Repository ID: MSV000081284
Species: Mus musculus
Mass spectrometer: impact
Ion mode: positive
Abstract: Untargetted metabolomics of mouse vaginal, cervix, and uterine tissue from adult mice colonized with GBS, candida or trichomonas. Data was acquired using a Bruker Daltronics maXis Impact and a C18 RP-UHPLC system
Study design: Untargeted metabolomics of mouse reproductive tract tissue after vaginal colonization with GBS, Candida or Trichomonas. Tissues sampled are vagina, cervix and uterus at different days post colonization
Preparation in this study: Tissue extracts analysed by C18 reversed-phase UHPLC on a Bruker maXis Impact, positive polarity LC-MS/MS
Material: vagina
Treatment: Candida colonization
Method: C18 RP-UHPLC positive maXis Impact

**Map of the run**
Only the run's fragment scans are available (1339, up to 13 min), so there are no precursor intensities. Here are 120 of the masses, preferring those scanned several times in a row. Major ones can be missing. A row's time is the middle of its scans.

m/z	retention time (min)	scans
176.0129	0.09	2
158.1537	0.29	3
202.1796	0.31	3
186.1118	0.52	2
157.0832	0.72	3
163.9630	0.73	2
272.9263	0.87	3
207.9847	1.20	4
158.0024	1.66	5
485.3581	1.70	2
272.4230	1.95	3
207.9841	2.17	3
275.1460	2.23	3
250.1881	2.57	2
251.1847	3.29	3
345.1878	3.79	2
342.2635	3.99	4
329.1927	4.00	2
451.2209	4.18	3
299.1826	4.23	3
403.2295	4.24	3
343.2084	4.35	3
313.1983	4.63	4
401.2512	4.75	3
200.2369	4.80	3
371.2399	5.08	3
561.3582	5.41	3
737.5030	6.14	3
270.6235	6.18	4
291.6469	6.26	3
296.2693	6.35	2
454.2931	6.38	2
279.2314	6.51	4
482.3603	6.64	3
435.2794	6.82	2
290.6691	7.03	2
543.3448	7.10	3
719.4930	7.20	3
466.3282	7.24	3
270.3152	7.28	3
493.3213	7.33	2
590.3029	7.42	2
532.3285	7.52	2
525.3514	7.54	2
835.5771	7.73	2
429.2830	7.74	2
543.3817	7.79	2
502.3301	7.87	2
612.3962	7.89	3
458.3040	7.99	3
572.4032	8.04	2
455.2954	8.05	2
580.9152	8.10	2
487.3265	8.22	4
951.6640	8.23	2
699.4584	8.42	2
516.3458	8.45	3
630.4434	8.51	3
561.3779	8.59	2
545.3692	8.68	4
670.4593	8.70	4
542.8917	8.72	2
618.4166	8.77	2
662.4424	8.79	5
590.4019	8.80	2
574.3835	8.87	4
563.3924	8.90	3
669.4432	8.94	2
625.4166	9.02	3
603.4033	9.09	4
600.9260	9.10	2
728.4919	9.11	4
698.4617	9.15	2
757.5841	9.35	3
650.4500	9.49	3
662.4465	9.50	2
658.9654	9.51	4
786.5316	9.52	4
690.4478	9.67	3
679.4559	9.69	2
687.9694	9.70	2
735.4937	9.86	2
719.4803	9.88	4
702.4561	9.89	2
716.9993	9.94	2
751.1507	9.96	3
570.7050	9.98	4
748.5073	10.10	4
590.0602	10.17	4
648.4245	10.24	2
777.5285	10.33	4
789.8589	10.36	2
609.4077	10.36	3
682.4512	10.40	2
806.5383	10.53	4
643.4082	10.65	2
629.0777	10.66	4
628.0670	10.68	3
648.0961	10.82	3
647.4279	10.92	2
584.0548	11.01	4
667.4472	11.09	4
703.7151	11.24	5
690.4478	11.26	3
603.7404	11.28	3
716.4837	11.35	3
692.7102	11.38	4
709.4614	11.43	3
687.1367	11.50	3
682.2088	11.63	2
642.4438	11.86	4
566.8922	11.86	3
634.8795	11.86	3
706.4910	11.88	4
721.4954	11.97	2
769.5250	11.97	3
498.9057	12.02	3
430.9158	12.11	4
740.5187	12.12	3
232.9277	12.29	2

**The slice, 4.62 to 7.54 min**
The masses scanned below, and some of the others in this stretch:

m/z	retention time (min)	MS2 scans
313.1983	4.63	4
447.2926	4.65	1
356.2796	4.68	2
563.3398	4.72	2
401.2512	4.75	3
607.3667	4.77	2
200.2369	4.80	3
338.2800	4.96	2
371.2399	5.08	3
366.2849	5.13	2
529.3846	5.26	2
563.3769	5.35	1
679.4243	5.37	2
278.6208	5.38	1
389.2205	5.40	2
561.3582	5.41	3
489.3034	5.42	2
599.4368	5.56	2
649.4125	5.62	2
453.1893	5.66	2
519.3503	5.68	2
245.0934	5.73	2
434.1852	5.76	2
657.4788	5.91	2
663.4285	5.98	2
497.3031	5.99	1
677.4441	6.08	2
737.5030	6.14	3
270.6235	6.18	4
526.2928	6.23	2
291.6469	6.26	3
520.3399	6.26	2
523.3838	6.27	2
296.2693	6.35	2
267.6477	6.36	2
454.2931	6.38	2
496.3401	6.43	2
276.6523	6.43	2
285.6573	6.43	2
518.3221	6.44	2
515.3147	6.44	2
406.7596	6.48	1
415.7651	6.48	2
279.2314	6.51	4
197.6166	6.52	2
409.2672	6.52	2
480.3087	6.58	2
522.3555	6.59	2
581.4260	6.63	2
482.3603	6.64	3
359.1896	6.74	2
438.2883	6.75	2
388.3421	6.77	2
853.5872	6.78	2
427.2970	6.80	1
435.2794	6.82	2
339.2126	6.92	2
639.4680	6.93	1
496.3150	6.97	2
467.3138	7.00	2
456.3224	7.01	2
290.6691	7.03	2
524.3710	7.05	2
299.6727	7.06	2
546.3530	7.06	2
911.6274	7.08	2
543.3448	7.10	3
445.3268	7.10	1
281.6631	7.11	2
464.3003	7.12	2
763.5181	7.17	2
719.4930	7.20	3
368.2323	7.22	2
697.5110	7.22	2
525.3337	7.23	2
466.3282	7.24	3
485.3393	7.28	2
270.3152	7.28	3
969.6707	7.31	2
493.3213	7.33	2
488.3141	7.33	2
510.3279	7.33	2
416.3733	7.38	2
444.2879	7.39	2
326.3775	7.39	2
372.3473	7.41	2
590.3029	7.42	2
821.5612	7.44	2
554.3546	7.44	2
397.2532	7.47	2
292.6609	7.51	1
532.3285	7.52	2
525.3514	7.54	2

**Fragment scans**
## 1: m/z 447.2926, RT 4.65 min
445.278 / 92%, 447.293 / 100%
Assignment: Best ion formula, uncertain: C21H44NaO8+.

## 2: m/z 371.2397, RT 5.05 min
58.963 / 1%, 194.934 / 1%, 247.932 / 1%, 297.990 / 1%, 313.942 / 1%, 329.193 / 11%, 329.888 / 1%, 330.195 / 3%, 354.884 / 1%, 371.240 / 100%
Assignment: Best ion formula, uncertain: C18H36NaO6+.
Annotated peaks:
- 329.193: C15H30NaO6+
- 371.240: precursor

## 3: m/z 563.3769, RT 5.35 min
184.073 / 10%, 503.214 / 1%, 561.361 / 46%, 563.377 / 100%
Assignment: Best ion formula, uncertain: C27H56NaO10+. Another ion of the same compound would help confirm this.

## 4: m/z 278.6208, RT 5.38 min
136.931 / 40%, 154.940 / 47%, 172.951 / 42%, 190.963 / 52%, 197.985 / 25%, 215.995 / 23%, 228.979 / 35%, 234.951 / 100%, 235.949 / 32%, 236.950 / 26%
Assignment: No annotation.

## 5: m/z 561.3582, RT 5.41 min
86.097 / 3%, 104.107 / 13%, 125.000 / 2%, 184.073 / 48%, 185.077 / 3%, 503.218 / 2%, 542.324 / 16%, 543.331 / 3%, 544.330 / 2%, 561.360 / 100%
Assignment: Fragments with one fitting formula: 104.107 C5H14NO+, 86.097 C5H12N+.

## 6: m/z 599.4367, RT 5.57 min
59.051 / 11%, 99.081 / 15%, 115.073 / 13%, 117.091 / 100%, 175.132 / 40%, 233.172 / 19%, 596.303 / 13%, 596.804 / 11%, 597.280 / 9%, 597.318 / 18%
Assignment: [M+H]+ of C30H62O11: PPG (10), CC(O)COC(C)COC(C)COC(C)COC(C)COC(C)COC(C)COC(C)COC(C)COC(C)CO, or an isomer much like it. Class: Organooxygen compounds. This scan alone may not settle the call.
Possible structures for C30H62O11 [M+H]+ (probability):
- 0.40 PPG (10), CC(O)COC(C)COC(C)COC(C)COC(C)COC(C)COC(C)COC(C)COC(C)COC(C)CO
- 0.11 CC(O)COC(C)COC(C)COC(C)COC(C)COCC(C)OCC(C)OCC(C)OCC(C)OCC(C)O
- 0.49 none of these
Annotated peaks:
- 99.081: C6H11O+
- 117.091: C6H13O2+
- 175.132: C9H19O3+

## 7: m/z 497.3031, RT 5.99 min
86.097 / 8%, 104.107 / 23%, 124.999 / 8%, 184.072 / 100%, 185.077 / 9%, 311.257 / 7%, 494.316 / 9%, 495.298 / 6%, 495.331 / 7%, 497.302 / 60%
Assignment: Fragments with one fitting formula: 104.107 C5H14NO+, 86.097 C5H12N+.

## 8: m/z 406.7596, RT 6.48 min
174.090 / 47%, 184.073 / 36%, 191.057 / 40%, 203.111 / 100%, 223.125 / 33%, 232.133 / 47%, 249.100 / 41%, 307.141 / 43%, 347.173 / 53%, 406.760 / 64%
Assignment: No annotation.

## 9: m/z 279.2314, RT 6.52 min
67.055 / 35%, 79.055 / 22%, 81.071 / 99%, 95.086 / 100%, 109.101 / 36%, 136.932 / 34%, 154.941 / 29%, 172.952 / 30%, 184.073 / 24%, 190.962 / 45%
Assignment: Ion formula C18H31O2+; adduct and structure open.

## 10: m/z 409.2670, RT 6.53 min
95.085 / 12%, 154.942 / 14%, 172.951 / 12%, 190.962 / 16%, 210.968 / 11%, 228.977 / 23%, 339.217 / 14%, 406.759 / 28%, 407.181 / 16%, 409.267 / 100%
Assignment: Fragments with one fitting formula: 95.085 C7H11+.

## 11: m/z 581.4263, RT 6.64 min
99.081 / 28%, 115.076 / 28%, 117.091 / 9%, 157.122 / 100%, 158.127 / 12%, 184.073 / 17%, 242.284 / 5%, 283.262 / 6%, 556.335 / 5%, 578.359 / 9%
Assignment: Best ion formula, uncertain: C30H61O10+.
Annotated peaks:
- 99.081: C6H11O+
- 115.076: C6H11O2+
- 117.091: C6H13O2+
- 157.122: C9H17O2+
- 283.262: C18H35O2+

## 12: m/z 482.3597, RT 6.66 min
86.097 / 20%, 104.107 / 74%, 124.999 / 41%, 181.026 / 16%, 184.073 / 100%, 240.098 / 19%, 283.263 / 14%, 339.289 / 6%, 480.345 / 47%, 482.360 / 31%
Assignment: Likely the lipid LPC O-16:0 (C24H52NO6P, [M+H]+).
Annotated peaks:
- 86.097: C5H12N+
- 104.107: C5H14NO+
- 124.999: C2H6O4P+
- 181.026: C5H10O5P+
- 184.073: C5H15NO4P+
- 240.098: C8H19NO5P+
- 283.263: C18H35O2+
- 339.289: C21H39O3+
- 482.360: precursor

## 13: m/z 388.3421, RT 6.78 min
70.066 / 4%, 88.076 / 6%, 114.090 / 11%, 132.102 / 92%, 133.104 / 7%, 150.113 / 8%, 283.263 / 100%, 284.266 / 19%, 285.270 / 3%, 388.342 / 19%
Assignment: Likely 2-[bis(2-hydroxyethyl)amino]ethyl hexadecanoate, CCCCCCCCCCCCCCCC(=O)OCCN(CCO)CCO or a close isomer (C22H45NO4, [M+H]+). Class: Fatty Acyls.
Annotated peaks:
- 88.076: C4H10NO+
- 114.090: C6H12NO+
- 132.102: C6H14NO2+
- 150.113: C6H16NO3+
- 283.263: C18H35O2+
- 388.342: precursor

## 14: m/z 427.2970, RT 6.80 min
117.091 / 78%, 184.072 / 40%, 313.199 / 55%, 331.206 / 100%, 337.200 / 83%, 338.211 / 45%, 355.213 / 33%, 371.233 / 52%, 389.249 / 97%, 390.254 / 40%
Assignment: Precursor loses C4H8 to 371.233.

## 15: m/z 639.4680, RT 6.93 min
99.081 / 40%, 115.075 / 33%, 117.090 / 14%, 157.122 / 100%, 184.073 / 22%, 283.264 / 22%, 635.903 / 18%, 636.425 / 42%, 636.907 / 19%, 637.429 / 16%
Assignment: Best ion formula, uncertain: C33H67O11+.
Possible structures for C33H68O12 [M+H-H2O]+ (probability):
- 0.17 PPG (11), CC(O)COC(C)COC(C)COC(C)COC(C)COC(C)COC(C)COC(C)COC(C)COC(C)COC(C)CO
- 0.83 none of these
Annotated peaks:
- 99.081: C6H11O+
- 115.075: C6H11O2+
- 117.090: C6H13O2+
- 157.122: C9H17O2+
- 283.264: C18H35O2+

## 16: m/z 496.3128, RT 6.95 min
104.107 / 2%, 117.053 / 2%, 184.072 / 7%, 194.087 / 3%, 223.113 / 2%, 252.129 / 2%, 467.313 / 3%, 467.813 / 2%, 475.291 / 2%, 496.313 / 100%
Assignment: Fragments with one fitting formula: 104.107 C5H14NO+.

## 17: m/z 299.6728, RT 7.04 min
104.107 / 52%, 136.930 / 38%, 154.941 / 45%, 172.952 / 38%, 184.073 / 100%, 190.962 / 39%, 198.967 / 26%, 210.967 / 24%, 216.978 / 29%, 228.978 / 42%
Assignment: Unknown.

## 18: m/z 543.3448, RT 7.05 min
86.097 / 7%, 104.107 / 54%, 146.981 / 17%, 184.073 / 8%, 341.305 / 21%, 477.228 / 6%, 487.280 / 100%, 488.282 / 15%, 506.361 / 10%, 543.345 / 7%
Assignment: A weak lead: LPS 18:0, C24H48NO9P, [M+NH4]+. Another ion of the same compound would help confirm this.
Annotated peaks:
- 86.097: C5H12N+
- 104.107: C5H14NO+
- 184.073: C5H15NO4P+
- 487.280: C20H44N2O9P+
- 543.345: precursor

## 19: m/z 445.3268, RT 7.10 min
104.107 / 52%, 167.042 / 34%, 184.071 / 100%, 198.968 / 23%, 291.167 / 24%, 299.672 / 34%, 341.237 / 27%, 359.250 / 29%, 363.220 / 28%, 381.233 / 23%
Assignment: Fragments with one fitting formula: 104.107 C5H14NO+.

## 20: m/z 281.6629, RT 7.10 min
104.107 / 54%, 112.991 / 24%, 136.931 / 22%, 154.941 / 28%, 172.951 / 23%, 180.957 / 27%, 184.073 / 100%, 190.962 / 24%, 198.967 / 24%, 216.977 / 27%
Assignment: Likely inorganic or metal-containing ion. This scan alone may not settle the call.

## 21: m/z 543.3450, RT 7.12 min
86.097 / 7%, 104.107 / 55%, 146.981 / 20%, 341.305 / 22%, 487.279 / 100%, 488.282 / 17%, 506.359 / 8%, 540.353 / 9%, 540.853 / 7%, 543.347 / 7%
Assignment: Precursor loses C4H8 to 487.279. Fragments with one fitting formula: 104.107 C5H14NO+, 86.097 C5H12N+.

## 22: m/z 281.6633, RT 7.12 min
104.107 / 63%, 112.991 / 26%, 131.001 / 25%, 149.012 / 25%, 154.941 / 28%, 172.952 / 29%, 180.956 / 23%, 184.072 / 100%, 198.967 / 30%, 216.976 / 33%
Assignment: Likely inorganic or metal-containing ion. This scan alone may not settle the call.

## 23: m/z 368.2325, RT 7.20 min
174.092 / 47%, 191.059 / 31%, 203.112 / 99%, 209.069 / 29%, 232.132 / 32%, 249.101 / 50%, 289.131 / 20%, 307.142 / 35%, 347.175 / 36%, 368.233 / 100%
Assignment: Likely calcium adduct ion: CaC15H38NO6+.

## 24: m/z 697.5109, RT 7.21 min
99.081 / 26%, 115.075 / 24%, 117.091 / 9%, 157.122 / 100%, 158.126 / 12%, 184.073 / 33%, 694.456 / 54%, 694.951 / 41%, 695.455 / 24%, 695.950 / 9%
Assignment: Fragments with one fitting formula: 117.091 C6H13O2+, 99.081 C6H11O+.

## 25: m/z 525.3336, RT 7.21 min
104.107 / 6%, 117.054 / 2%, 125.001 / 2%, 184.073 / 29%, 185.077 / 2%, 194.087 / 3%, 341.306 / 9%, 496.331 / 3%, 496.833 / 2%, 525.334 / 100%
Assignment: Fragments with one fitting formula: 117.054 C5H9O3+, 104.107 C5H14NO+.

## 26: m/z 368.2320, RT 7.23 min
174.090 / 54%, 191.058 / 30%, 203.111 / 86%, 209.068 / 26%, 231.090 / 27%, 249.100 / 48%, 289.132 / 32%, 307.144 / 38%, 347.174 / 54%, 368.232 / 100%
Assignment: Likely calcium adduct ion: CaC15H38NO6+.

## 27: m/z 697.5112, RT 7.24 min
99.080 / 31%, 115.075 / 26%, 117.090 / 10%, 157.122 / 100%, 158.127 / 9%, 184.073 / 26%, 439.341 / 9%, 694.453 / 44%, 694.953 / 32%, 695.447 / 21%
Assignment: Best ion formula, uncertain: C36H73O12+.
Possible structures for C36H72O12 [M+H]+ (probability):
- 0.09 C=CCOCC(C)OCC(C)OCC(C)OCC(C)OCC(C)OCC(C)OCC(C)OCC(C)OCC(C)OCC(C)OCC(C)O (in silico)
- 0.03 C=CCOC(C)COC(C)COC(C)COC(C)COC(C)COC(C)COC(C)COC(C)COC(C)COC(C)COC(C)CO (in silico)
- 0.88 none of these
Annotated peaks:
- 99.080: C6H11O+
- 115.075: C6H11O2+
- 117.090: C6H13O2+
- 157.122: C9H17O2+

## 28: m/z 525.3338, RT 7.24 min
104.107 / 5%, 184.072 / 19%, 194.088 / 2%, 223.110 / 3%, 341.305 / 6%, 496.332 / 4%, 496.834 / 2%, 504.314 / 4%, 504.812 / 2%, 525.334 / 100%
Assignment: Fragments with one fitting formula: 104.107 C5H14NO+.

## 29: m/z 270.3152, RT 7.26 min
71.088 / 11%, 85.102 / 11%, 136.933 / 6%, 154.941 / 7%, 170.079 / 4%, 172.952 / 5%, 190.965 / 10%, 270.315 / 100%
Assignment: Ion formula C18H40N+; adduct and structure open.

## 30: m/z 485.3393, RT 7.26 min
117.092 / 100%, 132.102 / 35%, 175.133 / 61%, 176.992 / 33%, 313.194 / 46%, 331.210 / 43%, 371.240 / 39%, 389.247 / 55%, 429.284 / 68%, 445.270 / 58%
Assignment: Fragments with one fitting formula: 132.102 C6H14NO2+.

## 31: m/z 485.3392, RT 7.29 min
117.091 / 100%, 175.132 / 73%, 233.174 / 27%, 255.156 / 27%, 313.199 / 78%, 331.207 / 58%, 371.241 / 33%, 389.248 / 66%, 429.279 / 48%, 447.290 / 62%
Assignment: No annotation.

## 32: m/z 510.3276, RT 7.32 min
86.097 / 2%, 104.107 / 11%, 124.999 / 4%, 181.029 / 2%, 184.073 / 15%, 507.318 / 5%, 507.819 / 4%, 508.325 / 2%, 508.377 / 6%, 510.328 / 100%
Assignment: Fragments with one fitting formula: 104.107 C5H14NO+, 86.097 C5H12N+.

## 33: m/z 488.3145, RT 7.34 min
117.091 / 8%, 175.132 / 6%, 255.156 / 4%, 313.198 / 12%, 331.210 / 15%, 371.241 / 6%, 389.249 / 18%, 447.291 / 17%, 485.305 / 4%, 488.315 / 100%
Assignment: Fragments with one fitting formula: 117.091 C6H13O2+.

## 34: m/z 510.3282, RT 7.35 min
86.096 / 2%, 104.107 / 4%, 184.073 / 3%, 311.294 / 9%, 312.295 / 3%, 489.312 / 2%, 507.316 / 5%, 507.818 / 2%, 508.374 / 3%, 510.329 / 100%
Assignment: Fragments with one fitting formula: 104.107 C5H14NO+, 86.096 C5H12N+.

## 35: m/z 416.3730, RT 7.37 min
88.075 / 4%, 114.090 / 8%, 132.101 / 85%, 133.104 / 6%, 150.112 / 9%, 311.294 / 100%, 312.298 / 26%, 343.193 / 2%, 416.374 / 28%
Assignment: [M+H]+ of C24H49NO4; a weak lead is CCCCCCCCCCCCCCCCCC(=O)OCCN(CCO)CCO or something close to it. Class: Fatty Acyls.
Annotated peaks:
- 88.075: C4H10NO+
- 114.090: C6H12NO+
- 132.101: C6H14NO2+
- 150.112: C6H16NO3+
- 311.294: C20H39O2+
- 416.374: precursor

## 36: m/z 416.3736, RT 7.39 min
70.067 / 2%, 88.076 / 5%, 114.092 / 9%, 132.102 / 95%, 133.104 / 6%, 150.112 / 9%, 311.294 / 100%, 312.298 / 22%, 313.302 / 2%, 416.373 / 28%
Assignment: [M+H]+ of C24H49NO4; a weak lead is CCCCCCCCCCCCCCCCCC(=O)OCCN(CCO)CCO or something close to it. Class: Fatty Acyls.
Annotated peaks:
- 88.076: C4H10NO+
- 114.092: C6H12NO+
- 132.102: C6H14NO2+
- 150.112: C6H16NO3+
- 311.294: C20H39O2+
- 416.373: precursor

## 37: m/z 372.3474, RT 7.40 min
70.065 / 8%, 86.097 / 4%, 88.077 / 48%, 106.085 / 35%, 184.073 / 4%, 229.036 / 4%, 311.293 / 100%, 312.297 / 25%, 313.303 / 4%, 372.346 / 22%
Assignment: [M+H]+ of C22H45NO3; a weak lead is N,N-bis(2-hydroxyethyl)octadecanamide, CCCCCCCCCCCCCCCCCC(=O)N(CCO)CCO or something close to it. Class: Fatty Acyls.
Possible structures for C22H45NO3 [M+H]+ (probability):
- 0.35 N,N-bis(2-hydroxyethyl)octadecanamide, CCCCCCCCCCCCCCCCCC(=O)N(CCO)CCO
- 0.04 2-(2-hydroxyethylamino)ethyl octadecanoate, CCCCCCCCCCCCCCCCCC(=O)OCCNCCO
- 0.61 none of these
Annotated peaks:
- 70.065: C4H8N+
- 88.077: C4H10NO+
- 106.085: C4H12NO2+
- 311.293: C20H39O2+
- 372.346: precursor

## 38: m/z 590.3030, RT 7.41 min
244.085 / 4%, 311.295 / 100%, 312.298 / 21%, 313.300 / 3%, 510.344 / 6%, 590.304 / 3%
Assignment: Best ion formula, uncertain: C25H52NO10S2+.
Possible structures for C25H52NO10S2 [M]+ (probability):
- 0.16 CCCCCCCCCCCCCCCCCC(=O)OCC[N+](C)(CCOS(=O)(=O)O)CCOS(=O)(=O)O (in silico)
- 0.84 none of these
Annotated peaks:
- 244.085: C7H18NO6S+
- 311.295: C20H39O2+
- 510.344: C25H52NO7S+
- 590.304: precursor

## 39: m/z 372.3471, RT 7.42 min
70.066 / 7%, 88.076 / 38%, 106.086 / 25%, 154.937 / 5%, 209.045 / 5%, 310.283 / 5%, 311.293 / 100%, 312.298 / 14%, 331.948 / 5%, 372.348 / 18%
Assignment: [M+H]+ of C22H45NO3; a weak lead is N,N-bis(2-hydroxyethyl)octadecanamide, CCCCCCCCCCCCCCCCCC(=O)N(CCO)CCO or something close to it. Class: Fatty Acyls.
Possible structures for C22H45NO3 [M+H]+ (probability):
- 0.35 N,N-bis(2-hydroxyethyl)octadecanamide, CCCCCCCCCCCCCCCCCC(=O)N(CCO)CCO
- 0.04 2-(2-hydroxyethylamino)ethyl octadecanoate, CCCCCCCCCCCCCCCCCC(=O)OCCNCCO
- 0.61 none of these
Annotated peaks:
- 70.066: C4H8N+
- 88.076: C4H10NO+
- 106.086: C4H12NO2+
- 311.293: C20H39O2+
- 372.348: precursor

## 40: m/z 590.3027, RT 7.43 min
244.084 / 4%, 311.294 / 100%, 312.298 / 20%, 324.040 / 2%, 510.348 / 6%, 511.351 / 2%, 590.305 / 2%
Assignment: Best ion formula, uncertain: C25H52NO10S2+.
Possible structures for C25H52NO10S2 [M]+ (probability):
- 0.16 CCCCCCCCCCCCCCCCCC(=O)OCC[N+](C)(CCOS(=O)(=O)O)CCOS(=O)(=O)O (in silico)
- 0.84 none of these
Annotated peaks:
- 311.294: C20H39O2+
- 510.348: C25H52NO7S+
- 590.305: precursor

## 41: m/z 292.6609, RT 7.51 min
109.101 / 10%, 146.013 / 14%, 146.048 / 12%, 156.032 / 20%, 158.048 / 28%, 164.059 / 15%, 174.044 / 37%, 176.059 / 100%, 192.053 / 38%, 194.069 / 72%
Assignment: Unknown.

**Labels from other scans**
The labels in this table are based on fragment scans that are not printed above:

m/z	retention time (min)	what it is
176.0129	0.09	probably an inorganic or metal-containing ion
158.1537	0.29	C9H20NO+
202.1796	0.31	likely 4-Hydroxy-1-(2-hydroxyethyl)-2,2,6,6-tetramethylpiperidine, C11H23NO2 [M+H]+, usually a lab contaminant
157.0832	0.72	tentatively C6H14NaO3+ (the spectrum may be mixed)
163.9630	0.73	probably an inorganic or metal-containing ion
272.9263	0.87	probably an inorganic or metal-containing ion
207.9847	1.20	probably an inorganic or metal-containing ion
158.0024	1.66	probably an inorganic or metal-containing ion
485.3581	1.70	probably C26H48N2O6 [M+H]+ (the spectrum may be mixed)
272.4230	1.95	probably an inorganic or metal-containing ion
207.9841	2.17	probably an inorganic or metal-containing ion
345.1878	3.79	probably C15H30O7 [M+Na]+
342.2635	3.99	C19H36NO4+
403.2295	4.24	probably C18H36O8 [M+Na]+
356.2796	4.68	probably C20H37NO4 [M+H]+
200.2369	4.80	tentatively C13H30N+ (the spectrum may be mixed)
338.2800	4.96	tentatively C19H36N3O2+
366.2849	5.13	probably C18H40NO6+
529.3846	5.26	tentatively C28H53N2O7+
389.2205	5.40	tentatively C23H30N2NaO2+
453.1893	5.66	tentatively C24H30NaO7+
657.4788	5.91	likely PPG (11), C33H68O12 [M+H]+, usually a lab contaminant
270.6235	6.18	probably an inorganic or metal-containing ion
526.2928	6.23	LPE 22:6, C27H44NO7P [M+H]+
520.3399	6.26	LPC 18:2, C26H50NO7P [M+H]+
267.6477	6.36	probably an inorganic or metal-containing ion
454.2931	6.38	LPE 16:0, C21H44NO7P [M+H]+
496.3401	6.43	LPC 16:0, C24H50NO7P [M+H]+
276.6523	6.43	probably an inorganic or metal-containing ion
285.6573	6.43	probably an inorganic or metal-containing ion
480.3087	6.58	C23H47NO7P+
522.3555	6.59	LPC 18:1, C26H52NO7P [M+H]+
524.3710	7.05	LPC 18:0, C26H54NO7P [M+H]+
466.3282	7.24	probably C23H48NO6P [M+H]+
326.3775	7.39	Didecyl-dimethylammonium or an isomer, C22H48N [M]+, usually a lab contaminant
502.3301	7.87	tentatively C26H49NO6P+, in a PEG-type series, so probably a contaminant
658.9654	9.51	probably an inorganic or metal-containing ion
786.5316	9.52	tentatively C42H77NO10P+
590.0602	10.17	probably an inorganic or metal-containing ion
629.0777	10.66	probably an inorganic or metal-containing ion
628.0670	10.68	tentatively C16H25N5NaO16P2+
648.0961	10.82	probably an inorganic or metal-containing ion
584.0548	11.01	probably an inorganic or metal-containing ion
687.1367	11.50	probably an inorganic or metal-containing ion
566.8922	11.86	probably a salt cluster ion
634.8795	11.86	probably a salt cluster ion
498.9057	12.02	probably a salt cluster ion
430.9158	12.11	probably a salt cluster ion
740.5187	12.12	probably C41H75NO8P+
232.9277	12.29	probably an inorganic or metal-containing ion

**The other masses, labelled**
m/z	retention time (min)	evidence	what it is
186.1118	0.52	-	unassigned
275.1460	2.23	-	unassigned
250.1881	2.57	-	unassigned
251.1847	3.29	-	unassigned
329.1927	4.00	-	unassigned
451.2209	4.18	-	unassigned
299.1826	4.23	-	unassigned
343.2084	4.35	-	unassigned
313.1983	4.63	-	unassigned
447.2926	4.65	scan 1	tentatively C21H44NaO8+
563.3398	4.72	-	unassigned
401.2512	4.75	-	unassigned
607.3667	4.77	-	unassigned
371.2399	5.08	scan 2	tentatively C18H36NaO6+
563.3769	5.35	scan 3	tentatively C27H56NaO10+
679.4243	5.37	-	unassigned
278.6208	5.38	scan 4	unassigned
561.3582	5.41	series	probably a PEG-type polymer or detergent, one of a series with steps of C2H4O
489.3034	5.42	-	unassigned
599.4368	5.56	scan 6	likely PPG (10) or an isomer, C30H62O11 [M+H]+, usually a lab contaminant
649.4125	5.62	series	probably a PEG-type polymer or detergent, one of a series with steps of C2H4O
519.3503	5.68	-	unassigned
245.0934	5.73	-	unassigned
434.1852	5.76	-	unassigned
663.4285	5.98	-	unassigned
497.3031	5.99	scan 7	unassigned
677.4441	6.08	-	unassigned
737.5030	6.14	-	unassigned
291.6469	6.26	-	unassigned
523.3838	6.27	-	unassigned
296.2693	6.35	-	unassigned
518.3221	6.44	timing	probably [M+Na]+ of the molecule that gives 496.3401 (LPC 16:0)
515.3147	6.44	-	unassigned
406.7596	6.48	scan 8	unassigned
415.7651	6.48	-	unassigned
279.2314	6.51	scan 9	probably C18H31O2+
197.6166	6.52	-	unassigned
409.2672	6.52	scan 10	unassigned
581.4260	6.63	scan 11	tentatively C30H61O10+
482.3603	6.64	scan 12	likely LPC O-16:0, C24H52NO6P [M+H]+
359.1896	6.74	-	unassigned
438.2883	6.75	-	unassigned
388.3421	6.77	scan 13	likely 2-[bis(2-hydroxyethyl)amino]ethyl hexadecanoate or an isomer, C22H45NO4 [M+H]+, usually a lab contaminant
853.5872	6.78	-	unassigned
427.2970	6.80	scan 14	unassigned
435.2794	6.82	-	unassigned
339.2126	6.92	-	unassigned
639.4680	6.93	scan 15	tentatively C33H67O11+
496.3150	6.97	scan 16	unassigned
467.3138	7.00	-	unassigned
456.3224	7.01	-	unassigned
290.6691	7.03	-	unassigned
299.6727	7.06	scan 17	unassigned
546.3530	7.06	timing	probably [M+Na]+ of the molecule that gives 524.3710 (LPC 18:0)
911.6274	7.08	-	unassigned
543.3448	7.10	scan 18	tentatively LPS 18:0, C24H48NO9P [M+NH4]+
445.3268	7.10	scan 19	unassigned
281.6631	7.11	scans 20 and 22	probably an inorganic or metal-containing ion
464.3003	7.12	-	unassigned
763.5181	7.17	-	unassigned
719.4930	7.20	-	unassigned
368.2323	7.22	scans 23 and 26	probably a calcium adduct ion
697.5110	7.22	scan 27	tentatively C36H73O12+
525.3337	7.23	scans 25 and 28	unassigned
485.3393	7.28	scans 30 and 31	unassigned
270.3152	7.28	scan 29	probably C18H40N+
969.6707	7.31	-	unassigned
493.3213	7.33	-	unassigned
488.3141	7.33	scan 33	unassigned
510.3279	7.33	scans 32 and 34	unassigned
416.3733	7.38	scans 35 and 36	tentatively CCCCCCCCCCCCCCCCCC(=O)OCCN(CCO)CCO or an isomer, C24H49NO4 [M+H]+, usually a lab contaminant
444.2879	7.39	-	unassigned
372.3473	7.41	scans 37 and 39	tentatively N,N-bis(2-hydroxyethyl)octadecanamide or an isomer, C22H45NO3 [M+H]+, usually a lab contaminant
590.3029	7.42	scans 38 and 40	tentatively C25H52NO10S2+
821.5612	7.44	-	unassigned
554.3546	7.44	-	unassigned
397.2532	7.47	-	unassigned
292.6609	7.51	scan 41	unassigned
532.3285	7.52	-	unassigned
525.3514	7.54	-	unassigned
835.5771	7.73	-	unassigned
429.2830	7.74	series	probably a PEG-type polymer or detergent, one of a series with steps of C2H4O
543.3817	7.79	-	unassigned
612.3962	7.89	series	probably a PEG-type polymer or detergent, one of a series with steps of C2H4O
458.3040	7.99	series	probably a PEG-type polymer or detergent, one of a series with steps of C2H4O
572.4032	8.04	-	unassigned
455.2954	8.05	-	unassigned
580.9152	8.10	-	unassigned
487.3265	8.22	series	probably a PEG-type polymer or detergent, one of a series with steps of C2H4O
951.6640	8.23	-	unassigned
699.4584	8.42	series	probably a PEG-type polymer or detergent, one of a series with steps of C2H4O
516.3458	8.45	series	probably a PEG-type polymer or detergent, one of a series with steps of C2H4O
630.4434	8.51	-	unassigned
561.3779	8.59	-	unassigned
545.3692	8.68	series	probably a PEG-type polymer or detergent, one of a series with steps of C2H4O
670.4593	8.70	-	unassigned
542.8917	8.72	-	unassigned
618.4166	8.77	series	probably a PEG-type polymer or detergent, one of a series with steps of C2H4O
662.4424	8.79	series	probably a PEG-type polymer or detergent, one of a series with steps of C2H4O
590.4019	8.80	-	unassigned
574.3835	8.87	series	probably a PEG-type polymer or detergent, one of a series with steps of C2H4O
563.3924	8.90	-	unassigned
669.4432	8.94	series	probably a PEG-type polymer or detergent, one of a series with steps of C2H4O
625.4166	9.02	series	probably a PEG-type polymer or detergent, one of a series with steps of C2H4O
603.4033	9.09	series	probably a PEG-type polymer or detergent, one of a series with steps of C2H4O
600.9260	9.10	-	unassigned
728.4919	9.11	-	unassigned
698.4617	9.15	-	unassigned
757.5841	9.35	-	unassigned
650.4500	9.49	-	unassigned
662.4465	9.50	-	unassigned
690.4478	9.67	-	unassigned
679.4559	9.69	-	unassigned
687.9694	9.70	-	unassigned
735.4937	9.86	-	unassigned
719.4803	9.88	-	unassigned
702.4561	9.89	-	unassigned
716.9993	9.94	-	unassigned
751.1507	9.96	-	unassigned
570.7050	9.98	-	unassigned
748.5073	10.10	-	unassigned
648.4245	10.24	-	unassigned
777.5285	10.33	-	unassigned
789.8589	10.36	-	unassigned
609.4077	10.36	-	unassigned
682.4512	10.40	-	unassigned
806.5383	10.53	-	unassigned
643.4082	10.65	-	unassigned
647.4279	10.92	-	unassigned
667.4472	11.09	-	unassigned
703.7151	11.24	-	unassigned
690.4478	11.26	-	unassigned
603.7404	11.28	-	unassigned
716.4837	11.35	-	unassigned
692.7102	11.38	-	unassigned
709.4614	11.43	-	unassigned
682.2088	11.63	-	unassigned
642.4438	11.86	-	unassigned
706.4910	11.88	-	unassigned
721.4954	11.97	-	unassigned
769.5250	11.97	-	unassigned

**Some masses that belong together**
- At 6.43 min, 2 masses probably come from one molecule, LPC 16:0 (C24H50NO7P): 496.3401 [M+H]+ and 518.3221 [M+Na]+.
- At 7.05 min, 2 masses probably come from one molecule, LPC 18:0 (C26H54NO7P): 524.3710 [M+H]+ and 546.3530 [M+Na]+.